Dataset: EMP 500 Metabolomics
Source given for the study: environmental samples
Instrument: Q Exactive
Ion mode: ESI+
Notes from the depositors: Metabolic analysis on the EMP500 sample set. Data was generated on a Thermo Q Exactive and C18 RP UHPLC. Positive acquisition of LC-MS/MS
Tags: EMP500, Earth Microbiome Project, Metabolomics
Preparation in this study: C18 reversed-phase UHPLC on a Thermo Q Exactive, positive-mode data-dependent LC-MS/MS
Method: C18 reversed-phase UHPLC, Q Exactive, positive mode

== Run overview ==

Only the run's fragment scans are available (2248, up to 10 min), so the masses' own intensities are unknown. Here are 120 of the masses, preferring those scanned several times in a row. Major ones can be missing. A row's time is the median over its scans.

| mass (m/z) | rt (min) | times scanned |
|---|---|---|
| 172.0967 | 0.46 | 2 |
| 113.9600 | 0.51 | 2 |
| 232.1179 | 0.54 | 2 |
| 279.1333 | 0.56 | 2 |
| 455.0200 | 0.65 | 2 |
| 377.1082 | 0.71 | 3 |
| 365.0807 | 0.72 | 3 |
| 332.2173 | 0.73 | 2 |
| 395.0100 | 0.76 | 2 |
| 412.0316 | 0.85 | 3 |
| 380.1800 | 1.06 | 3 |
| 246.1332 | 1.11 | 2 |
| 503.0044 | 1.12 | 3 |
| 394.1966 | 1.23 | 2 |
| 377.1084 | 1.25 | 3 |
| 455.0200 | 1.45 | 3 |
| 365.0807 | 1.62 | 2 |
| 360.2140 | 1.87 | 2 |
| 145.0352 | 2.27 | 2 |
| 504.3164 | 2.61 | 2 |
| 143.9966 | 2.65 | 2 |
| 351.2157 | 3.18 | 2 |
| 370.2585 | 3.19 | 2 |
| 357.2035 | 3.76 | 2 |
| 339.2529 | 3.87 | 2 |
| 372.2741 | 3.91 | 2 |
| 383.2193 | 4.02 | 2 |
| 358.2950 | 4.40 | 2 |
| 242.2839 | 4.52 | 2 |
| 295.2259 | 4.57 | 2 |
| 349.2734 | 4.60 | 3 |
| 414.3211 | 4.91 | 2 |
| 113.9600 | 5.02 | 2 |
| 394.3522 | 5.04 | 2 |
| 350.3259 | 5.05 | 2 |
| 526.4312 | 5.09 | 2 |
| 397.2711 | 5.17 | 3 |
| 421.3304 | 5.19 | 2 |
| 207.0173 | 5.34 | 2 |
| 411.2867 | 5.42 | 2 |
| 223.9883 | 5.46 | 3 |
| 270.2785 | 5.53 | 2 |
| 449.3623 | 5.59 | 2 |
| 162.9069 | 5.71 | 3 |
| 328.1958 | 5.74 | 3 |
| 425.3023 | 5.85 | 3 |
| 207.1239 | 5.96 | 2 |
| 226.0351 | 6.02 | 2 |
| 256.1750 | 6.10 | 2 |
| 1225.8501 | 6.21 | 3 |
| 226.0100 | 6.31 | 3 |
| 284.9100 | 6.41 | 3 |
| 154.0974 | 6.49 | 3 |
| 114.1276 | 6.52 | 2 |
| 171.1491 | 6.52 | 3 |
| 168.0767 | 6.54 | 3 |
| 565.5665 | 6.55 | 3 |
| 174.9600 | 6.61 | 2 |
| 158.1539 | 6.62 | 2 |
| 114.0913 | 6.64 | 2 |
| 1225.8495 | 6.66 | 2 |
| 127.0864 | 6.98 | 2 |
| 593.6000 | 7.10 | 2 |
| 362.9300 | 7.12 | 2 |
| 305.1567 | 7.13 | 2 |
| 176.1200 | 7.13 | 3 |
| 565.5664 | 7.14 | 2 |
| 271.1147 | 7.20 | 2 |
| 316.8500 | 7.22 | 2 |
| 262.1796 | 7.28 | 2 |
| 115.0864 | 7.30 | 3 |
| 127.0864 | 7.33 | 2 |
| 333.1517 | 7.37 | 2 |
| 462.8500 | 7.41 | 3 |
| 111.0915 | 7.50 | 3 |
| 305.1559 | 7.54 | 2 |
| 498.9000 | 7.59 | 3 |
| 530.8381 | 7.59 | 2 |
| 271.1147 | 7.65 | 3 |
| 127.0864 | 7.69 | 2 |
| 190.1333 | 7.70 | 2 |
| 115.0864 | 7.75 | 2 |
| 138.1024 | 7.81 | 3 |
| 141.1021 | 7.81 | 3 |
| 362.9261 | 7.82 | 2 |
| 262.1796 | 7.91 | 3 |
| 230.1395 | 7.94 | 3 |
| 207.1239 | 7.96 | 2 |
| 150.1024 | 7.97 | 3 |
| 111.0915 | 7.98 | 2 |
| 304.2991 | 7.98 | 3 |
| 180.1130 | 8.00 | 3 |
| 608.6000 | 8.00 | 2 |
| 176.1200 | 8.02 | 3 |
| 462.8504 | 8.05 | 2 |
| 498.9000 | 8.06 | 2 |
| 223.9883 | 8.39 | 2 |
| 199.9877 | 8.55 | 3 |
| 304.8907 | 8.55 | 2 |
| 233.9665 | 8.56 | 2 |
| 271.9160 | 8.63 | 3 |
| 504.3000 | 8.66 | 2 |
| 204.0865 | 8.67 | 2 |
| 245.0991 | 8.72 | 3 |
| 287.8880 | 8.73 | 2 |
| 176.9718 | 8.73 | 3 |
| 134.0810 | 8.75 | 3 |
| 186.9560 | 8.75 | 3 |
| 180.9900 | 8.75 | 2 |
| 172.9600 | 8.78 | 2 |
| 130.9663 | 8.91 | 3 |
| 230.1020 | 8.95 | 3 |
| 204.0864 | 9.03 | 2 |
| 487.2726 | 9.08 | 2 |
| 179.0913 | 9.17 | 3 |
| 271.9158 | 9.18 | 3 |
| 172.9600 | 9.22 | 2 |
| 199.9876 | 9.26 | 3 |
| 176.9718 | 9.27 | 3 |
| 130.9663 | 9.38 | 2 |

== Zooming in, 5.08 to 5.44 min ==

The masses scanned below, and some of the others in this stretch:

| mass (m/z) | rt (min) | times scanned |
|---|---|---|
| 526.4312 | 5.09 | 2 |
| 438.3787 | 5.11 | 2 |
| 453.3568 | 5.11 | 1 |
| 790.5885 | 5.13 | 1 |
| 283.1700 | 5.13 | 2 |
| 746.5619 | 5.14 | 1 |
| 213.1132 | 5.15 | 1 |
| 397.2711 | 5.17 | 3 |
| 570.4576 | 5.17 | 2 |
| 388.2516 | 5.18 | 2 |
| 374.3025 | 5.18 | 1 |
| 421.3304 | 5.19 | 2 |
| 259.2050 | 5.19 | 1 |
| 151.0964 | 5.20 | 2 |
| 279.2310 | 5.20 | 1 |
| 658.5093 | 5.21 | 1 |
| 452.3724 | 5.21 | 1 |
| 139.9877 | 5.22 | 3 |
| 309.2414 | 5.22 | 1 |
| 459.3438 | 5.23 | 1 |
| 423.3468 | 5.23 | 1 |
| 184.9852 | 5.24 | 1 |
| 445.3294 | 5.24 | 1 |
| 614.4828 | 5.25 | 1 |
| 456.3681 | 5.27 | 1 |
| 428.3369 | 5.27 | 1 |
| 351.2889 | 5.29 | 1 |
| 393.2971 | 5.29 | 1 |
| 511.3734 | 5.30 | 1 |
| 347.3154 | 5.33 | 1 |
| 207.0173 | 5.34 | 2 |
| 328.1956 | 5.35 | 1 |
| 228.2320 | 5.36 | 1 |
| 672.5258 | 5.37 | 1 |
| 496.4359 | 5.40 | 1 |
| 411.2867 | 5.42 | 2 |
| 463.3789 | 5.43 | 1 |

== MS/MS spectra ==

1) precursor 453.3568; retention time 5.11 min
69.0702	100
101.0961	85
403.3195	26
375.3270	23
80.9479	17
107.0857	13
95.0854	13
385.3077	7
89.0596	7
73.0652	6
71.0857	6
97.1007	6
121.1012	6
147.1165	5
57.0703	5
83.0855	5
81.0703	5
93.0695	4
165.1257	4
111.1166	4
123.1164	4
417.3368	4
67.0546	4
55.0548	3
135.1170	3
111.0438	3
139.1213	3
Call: Ion formula probably C27H49O5+.
Peaks: m/z 57.0703 C4H9+; m/z 69.0702 C5H9+; m/z 71.0857 C5H11+; m/z 73.0652 C4H9O+; m/z 81.0703 C6H9+; m/z 83.0855 C6H11+; m/z 93.0695 C7H9+; m/z 95.0854 C7H11+; m/z 97.1007 C7H13+; m/z 101.0961 C6H13O+; m/z 107.0857 C8H11+; m/z 121.1012 C9H13+; m/z 147.1165 C11H15+; m/z 375.3270 C25H43O2+; m/z 403.3195 C26H43O3+

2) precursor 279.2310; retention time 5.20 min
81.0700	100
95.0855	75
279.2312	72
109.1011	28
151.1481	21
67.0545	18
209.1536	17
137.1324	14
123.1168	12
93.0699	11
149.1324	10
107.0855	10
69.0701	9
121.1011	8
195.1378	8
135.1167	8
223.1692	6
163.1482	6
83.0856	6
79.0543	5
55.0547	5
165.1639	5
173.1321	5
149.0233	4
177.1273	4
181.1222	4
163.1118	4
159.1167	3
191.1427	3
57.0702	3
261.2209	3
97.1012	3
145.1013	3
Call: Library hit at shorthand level: FA 18:3 | C18H30O2 | [M+H]+. Belongs to fatty acid.
Peaks: m/z 55.0547 C4H7+; m/z 67.0545 C5H7+; m/z 69.0701 C5H9+; m/z 79.0543 C6H7+; m/z 81.0700 C6H9+; m/z 83.0856 C6H11+; m/z 93.0699 C7H9+; m/z 95.0855 C7H11+; m/z 97.1012 C7H13+; m/z 107.0855 C8H11+; m/z 109.1011 C8H13+; m/z 121.1011 C9H13+; m/z 123.1168 C9H15+; m/z 135.1167 C10H15+; m/z 137.1324 C10H17+; m/z 145.1013 C11H13+; m/z 149.1324 C11H17+; m/z 151.1481 C11H19+; m/z 163.1118 C11H15O+; m/z 163.1482 C12H19+; m/z 177.1273 C12H17O+; m/z 181.1222 C11H17O2+; m/z 191.1427 C13H19O+; m/z 195.1378 C12H19O2+; m/z 209.1536 C13H21O2+; m/z 223.1692 C14H23O2+; m/z 261.2209 C18H29O+; m/z 279.2312 C18H31O2+ (precursor)

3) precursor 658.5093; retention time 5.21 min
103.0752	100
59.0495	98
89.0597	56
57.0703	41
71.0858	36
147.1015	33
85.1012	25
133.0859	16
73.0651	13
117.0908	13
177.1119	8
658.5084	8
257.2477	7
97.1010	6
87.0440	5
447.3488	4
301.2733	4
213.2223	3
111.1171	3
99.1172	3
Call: C33H72NO11+; most likely C33H68O11 as [M+NH4]+. No structure assigned. Likely class: Organooxygen compounds.
Structure candidates for C33H68O11 [M+NH4]+, most likely first: CCCCCCCCCCCCOCCOCCOCCOCCOCCOCCOCCOCCOCCOCCOC 0.50; CCCCCCCCCCCCOCCOCCCOCCOCCOCCOCCOCCOCCOCCOCCO 0.07; CCCCCCCCCCCCOCCOCCOCCOCCOCCOCCOCCOCCOCCOCCCO 0.03; not listed 0.40
Peaks: m/z 57.0703 C4H9+; m/z 59.0495 C3H7O+; m/z 71.0858 C5H11+; m/z 73.0651 C4H9O+; m/z 85.1012 C6H13+; m/z 87.0440 C4H7O2+; m/z 89.0597 C4H9O2+; m/z 97.1010 C7H13+; m/z 103.0752 C5H11O2+; m/z 117.0908 C6H13O2+; m/z 133.0859 C6H13O3+; m/z 147.1015 C7H15O3+; m/z 177.1119 C8H17O4+; m/z 257.2477 C16H33O2+; m/z 658.5084 C33H72NO11+ (precursor)

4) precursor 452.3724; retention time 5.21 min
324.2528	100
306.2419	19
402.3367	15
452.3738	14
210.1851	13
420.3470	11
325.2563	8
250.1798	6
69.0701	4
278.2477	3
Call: Ion formula C27H50NO4+; adduct and structure open.
Peaks: m/z 210.1851 C13H24NO+; m/z 250.1798 C15H24NO2+; m/z 306.2419 C19H32NO2+; m/z 324.2528 C19H34NO3+; m/z 402.3367 C26H44NO2+; m/z 420.3470 C26H46NO3+; m/z 452.3738 C27H50NO4+ (precursor)

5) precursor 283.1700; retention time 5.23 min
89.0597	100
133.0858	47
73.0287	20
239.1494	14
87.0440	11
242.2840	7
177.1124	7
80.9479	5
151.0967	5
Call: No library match. Formula: undetermined. Fragments with one fitting formula: 89.0597 C4H9O2+, 87.0440 C4H7O2+, 73.0287 C3H5O2+.

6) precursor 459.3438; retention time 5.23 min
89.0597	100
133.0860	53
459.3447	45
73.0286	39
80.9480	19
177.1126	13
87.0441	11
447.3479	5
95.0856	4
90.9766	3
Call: Ion formula probably C29H47O4+. This scan alone may not settle the call.
Peaks: m/z 73.0286 C3H5O2+; m/z 87.0441 C4H7O2+; m/z 459.3447 C29H47O4+ (precursor)

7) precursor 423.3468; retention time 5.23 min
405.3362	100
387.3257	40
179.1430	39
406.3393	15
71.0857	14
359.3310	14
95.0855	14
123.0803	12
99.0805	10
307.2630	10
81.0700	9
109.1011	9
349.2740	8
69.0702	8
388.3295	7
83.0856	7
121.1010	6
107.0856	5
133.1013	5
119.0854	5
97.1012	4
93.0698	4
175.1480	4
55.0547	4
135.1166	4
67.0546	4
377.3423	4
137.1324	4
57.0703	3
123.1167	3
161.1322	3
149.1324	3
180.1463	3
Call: Ion formula C26H47O4+; adduct and structure open.
Peaks: m/z 55.0547 C4H7+; m/z 69.0702 C5H9+; m/z 71.0857 C5H11+; m/z 81.0700 C6H9+; m/z 83.0856 C6H11+; m/z 93.0698 C7H9+; m/z 95.0855 C7H11+; m/z 97.1012 C7H13+; m/z 99.0805 C6H11O+; m/z 107.0856 C8H11+; m/z 109.1011 C8H13+; m/z 119.0854 C9H11+; m/z 121.1010 C9H13+; m/z 123.0803 C8H11O+; m/z 133.1013 C10H13+; m/z 175.1480 C13H19+; m/z 179.1430 C12H19O+; m/z 307.2630 C20H35O2+; m/z 349.2740 C22H37O3+; m/z 359.3310 C25H43O+; m/z 387.3257 C26H43O2+; m/z 405.3362 C26H45O3+

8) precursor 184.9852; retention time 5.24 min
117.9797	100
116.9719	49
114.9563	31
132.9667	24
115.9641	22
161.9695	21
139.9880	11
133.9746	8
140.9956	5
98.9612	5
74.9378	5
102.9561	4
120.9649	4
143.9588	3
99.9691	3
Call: Reads as inorganic or metal-containing ion.

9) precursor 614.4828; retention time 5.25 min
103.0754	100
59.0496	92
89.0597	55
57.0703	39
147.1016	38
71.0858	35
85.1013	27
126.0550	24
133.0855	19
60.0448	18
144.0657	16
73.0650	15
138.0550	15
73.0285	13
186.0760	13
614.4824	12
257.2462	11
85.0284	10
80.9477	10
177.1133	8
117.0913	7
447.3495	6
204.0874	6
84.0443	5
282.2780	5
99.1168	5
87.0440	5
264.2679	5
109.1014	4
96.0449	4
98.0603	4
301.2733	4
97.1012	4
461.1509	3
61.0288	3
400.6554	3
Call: Ion formula C31H68NO10+; adduct and structure open. Likely class: Organooxygen compounds.
Peaks: m/z 57.0703 C4H9+; m/z 59.0496 C3H7O+; m/z 71.0858 C5H11+; m/z 73.0285 C3H5O2+; m/z 73.0650 C4H9O+; m/z 85.0284 C4H5O2+; m/z 85.1013 C6H13+; m/z 87.0440 C4H7O2+; m/z 89.0597 C4H9O2+; m/z 99.1168 C7H15+; m/z 103.0754 C5H11O2+; m/z 109.1014 C8H13+; m/z 117.0913 C6H13O2+; m/z 133.0855 C6H13O3+; m/z 147.1016 C7H15O3+; m/z 186.0760 C8H12NO4+; m/z 204.0874 C8H14NO5+; m/z 257.2462 C16H33O2+; m/z 264.2679 C18H34N+; m/z 282.2780 C18H36NO+; m/z 614.4824 C31H68NO10+ (precursor)

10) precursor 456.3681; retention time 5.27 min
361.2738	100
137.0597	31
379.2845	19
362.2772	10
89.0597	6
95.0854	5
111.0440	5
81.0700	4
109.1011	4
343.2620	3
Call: C26H50NO5+; most likely C26H46O5 as [M+NH4]+. No structure assigned.
Peaks: m/z 81.0700 C6H9+; m/z 95.0854 C7H11+; m/z 111.0440 C6H7O2+; m/z 137.0597 C8H9O2+; m/z 361.2738 C23H37O3+; m/z 379.2845 C23H39O4+

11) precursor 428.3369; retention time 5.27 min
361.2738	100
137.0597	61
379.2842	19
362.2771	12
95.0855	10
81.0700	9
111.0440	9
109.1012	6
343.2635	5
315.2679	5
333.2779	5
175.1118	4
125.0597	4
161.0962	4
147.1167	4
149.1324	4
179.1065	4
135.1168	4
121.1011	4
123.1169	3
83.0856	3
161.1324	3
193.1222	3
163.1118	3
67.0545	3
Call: C24H46NO5+; most likely C24H42O5 as [M+NH4]+. No structure assigned.
Peaks: m/z 81.0700 C6H9+; m/z 95.0855 C7H11+; m/z 109.1012 C8H13+; m/z 111.0440 C6H7O2+; m/z 125.0597 C7H9O2+; m/z 137.0597 C8H9O2+; m/z 161.0962 C11H13O+; m/z 175.1118 C12H15O+; m/z 315.2679 C22H35O+; m/z 333.2779 C22H37O2+; m/z 343.2635 C23H35O2+; m/z 361.2738 C23H37O3+; m/z 379.2842 C23H39O4+

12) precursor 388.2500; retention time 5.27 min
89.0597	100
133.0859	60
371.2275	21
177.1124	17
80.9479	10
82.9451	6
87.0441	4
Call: C23H34NO4+; most likely C23H30O4 as [M+NH4]+. No structure assigned. This scan alone may not settle the call.

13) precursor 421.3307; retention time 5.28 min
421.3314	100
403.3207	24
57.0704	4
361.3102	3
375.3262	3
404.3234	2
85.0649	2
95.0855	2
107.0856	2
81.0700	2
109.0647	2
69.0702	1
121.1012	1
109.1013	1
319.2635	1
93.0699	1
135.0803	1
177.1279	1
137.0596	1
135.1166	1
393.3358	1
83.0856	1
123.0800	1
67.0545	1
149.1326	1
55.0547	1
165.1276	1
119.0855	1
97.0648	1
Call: Ion formula C26H45O4+; adduct and structure open.
Peaks: m/z 57.0704 C4H9+; m/z 69.0702 C5H9+; m/z 81.0700 C6H9+; m/z 83.0856 C6H11+; m/z 85.0649 C5H9O+; m/z 93.0699 C7H9+; m/z 95.0855 C7H11+; m/z 107.0856 C8H11+; m/z 109.0647 C7H9O+; m/z 109.1013 C8H13+; m/z 121.1012 C9H13+; m/z 123.0800 C8H11O+; m/z 135.0803 C9H11O+; m/z 135.1166 C10H15+; m/z 137.0596 C8H9O2+; m/z 177.1279 C12H17O+; m/z 319.2635 C21H35O2+; m/z 361.3102 C24H41O2+; m/z 375.3262 C25H43O2+; m/z 393.3358 C25H45O3+; m/z 403.3207 C26H43O3+; m/z 421.3314 C26H45O4+ (precursor)

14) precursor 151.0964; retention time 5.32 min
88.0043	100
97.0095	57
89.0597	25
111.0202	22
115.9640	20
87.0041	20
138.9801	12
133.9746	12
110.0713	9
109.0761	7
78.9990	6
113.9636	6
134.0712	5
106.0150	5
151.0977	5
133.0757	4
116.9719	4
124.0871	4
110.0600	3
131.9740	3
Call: Ion formula C6H15O4+; adduct and structure open. Some main peaks are unassigned, so the spectrum may be mixed.

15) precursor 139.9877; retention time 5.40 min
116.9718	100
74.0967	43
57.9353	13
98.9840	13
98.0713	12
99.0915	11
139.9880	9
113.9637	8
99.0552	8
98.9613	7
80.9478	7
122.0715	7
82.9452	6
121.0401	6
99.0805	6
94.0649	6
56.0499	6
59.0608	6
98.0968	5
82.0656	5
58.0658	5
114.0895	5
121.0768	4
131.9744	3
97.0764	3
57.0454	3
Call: Probably not a sample metabolite as such: nickel adduct ion, NiC4H6N2+.

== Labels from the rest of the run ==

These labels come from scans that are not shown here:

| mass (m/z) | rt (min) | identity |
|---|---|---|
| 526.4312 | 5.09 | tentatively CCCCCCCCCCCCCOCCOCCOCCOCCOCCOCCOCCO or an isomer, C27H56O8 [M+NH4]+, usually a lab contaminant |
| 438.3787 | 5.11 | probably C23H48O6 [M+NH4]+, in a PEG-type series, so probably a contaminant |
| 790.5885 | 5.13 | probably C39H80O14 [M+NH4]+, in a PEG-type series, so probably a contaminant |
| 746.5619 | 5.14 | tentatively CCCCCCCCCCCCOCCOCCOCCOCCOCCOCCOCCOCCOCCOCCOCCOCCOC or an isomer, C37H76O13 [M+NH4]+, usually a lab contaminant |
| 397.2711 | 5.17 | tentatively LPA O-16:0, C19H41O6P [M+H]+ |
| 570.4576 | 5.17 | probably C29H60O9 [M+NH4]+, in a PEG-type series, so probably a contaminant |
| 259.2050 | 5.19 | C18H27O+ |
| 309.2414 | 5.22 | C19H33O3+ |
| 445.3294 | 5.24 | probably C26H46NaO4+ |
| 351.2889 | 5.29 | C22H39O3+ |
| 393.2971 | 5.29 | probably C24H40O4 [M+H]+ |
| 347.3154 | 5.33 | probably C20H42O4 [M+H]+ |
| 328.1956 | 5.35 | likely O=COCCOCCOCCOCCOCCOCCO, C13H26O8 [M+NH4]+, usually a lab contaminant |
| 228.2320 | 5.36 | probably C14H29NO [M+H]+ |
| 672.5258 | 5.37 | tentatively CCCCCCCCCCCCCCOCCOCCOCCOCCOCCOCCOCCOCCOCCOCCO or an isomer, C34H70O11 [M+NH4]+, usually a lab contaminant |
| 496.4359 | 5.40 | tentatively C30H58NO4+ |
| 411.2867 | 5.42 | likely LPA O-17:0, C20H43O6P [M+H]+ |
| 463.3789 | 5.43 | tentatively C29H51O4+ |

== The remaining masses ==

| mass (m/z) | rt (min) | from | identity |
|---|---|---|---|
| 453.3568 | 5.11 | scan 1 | tentatively C27H49O5+ |
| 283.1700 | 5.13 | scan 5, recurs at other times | unknown (perhaps background, or a peak's tail) |
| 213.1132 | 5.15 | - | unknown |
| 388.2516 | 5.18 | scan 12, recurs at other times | probably C23H30O4 [M+NH4]+ (perhaps background, or a peak's tail) |
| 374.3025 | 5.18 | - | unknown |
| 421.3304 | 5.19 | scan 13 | C26H45O4+ |
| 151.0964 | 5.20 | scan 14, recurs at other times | probably C6H15O4+ (the spectrum may be mixed) (perhaps background, or a peak's tail) |
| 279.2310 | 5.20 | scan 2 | putatively FA 18:3, C18H30O2 [M+H]+ |
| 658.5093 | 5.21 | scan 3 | probably C33H68O11 [M+NH4]+, in a PEG-type series, so probably a contaminant |
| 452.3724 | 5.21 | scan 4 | C27H50NO4+ |
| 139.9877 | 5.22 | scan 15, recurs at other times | probably a nickel adduct ion (perhaps background, or a peak's tail) |
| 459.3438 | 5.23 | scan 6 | tentatively C29H47O4+ |
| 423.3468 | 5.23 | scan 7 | C26H47O4+ |
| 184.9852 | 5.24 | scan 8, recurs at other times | probably an inorganic or metal-containing ion (perhaps background, or a peak's tail) |
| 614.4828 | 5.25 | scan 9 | C31H68NO10+, in a PEG-type series, so probably a contaminant |
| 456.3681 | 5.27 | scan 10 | probably C26H46O5 [M+NH4]+ |
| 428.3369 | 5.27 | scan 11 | probably C24H42O5 [M+NH4]+ |
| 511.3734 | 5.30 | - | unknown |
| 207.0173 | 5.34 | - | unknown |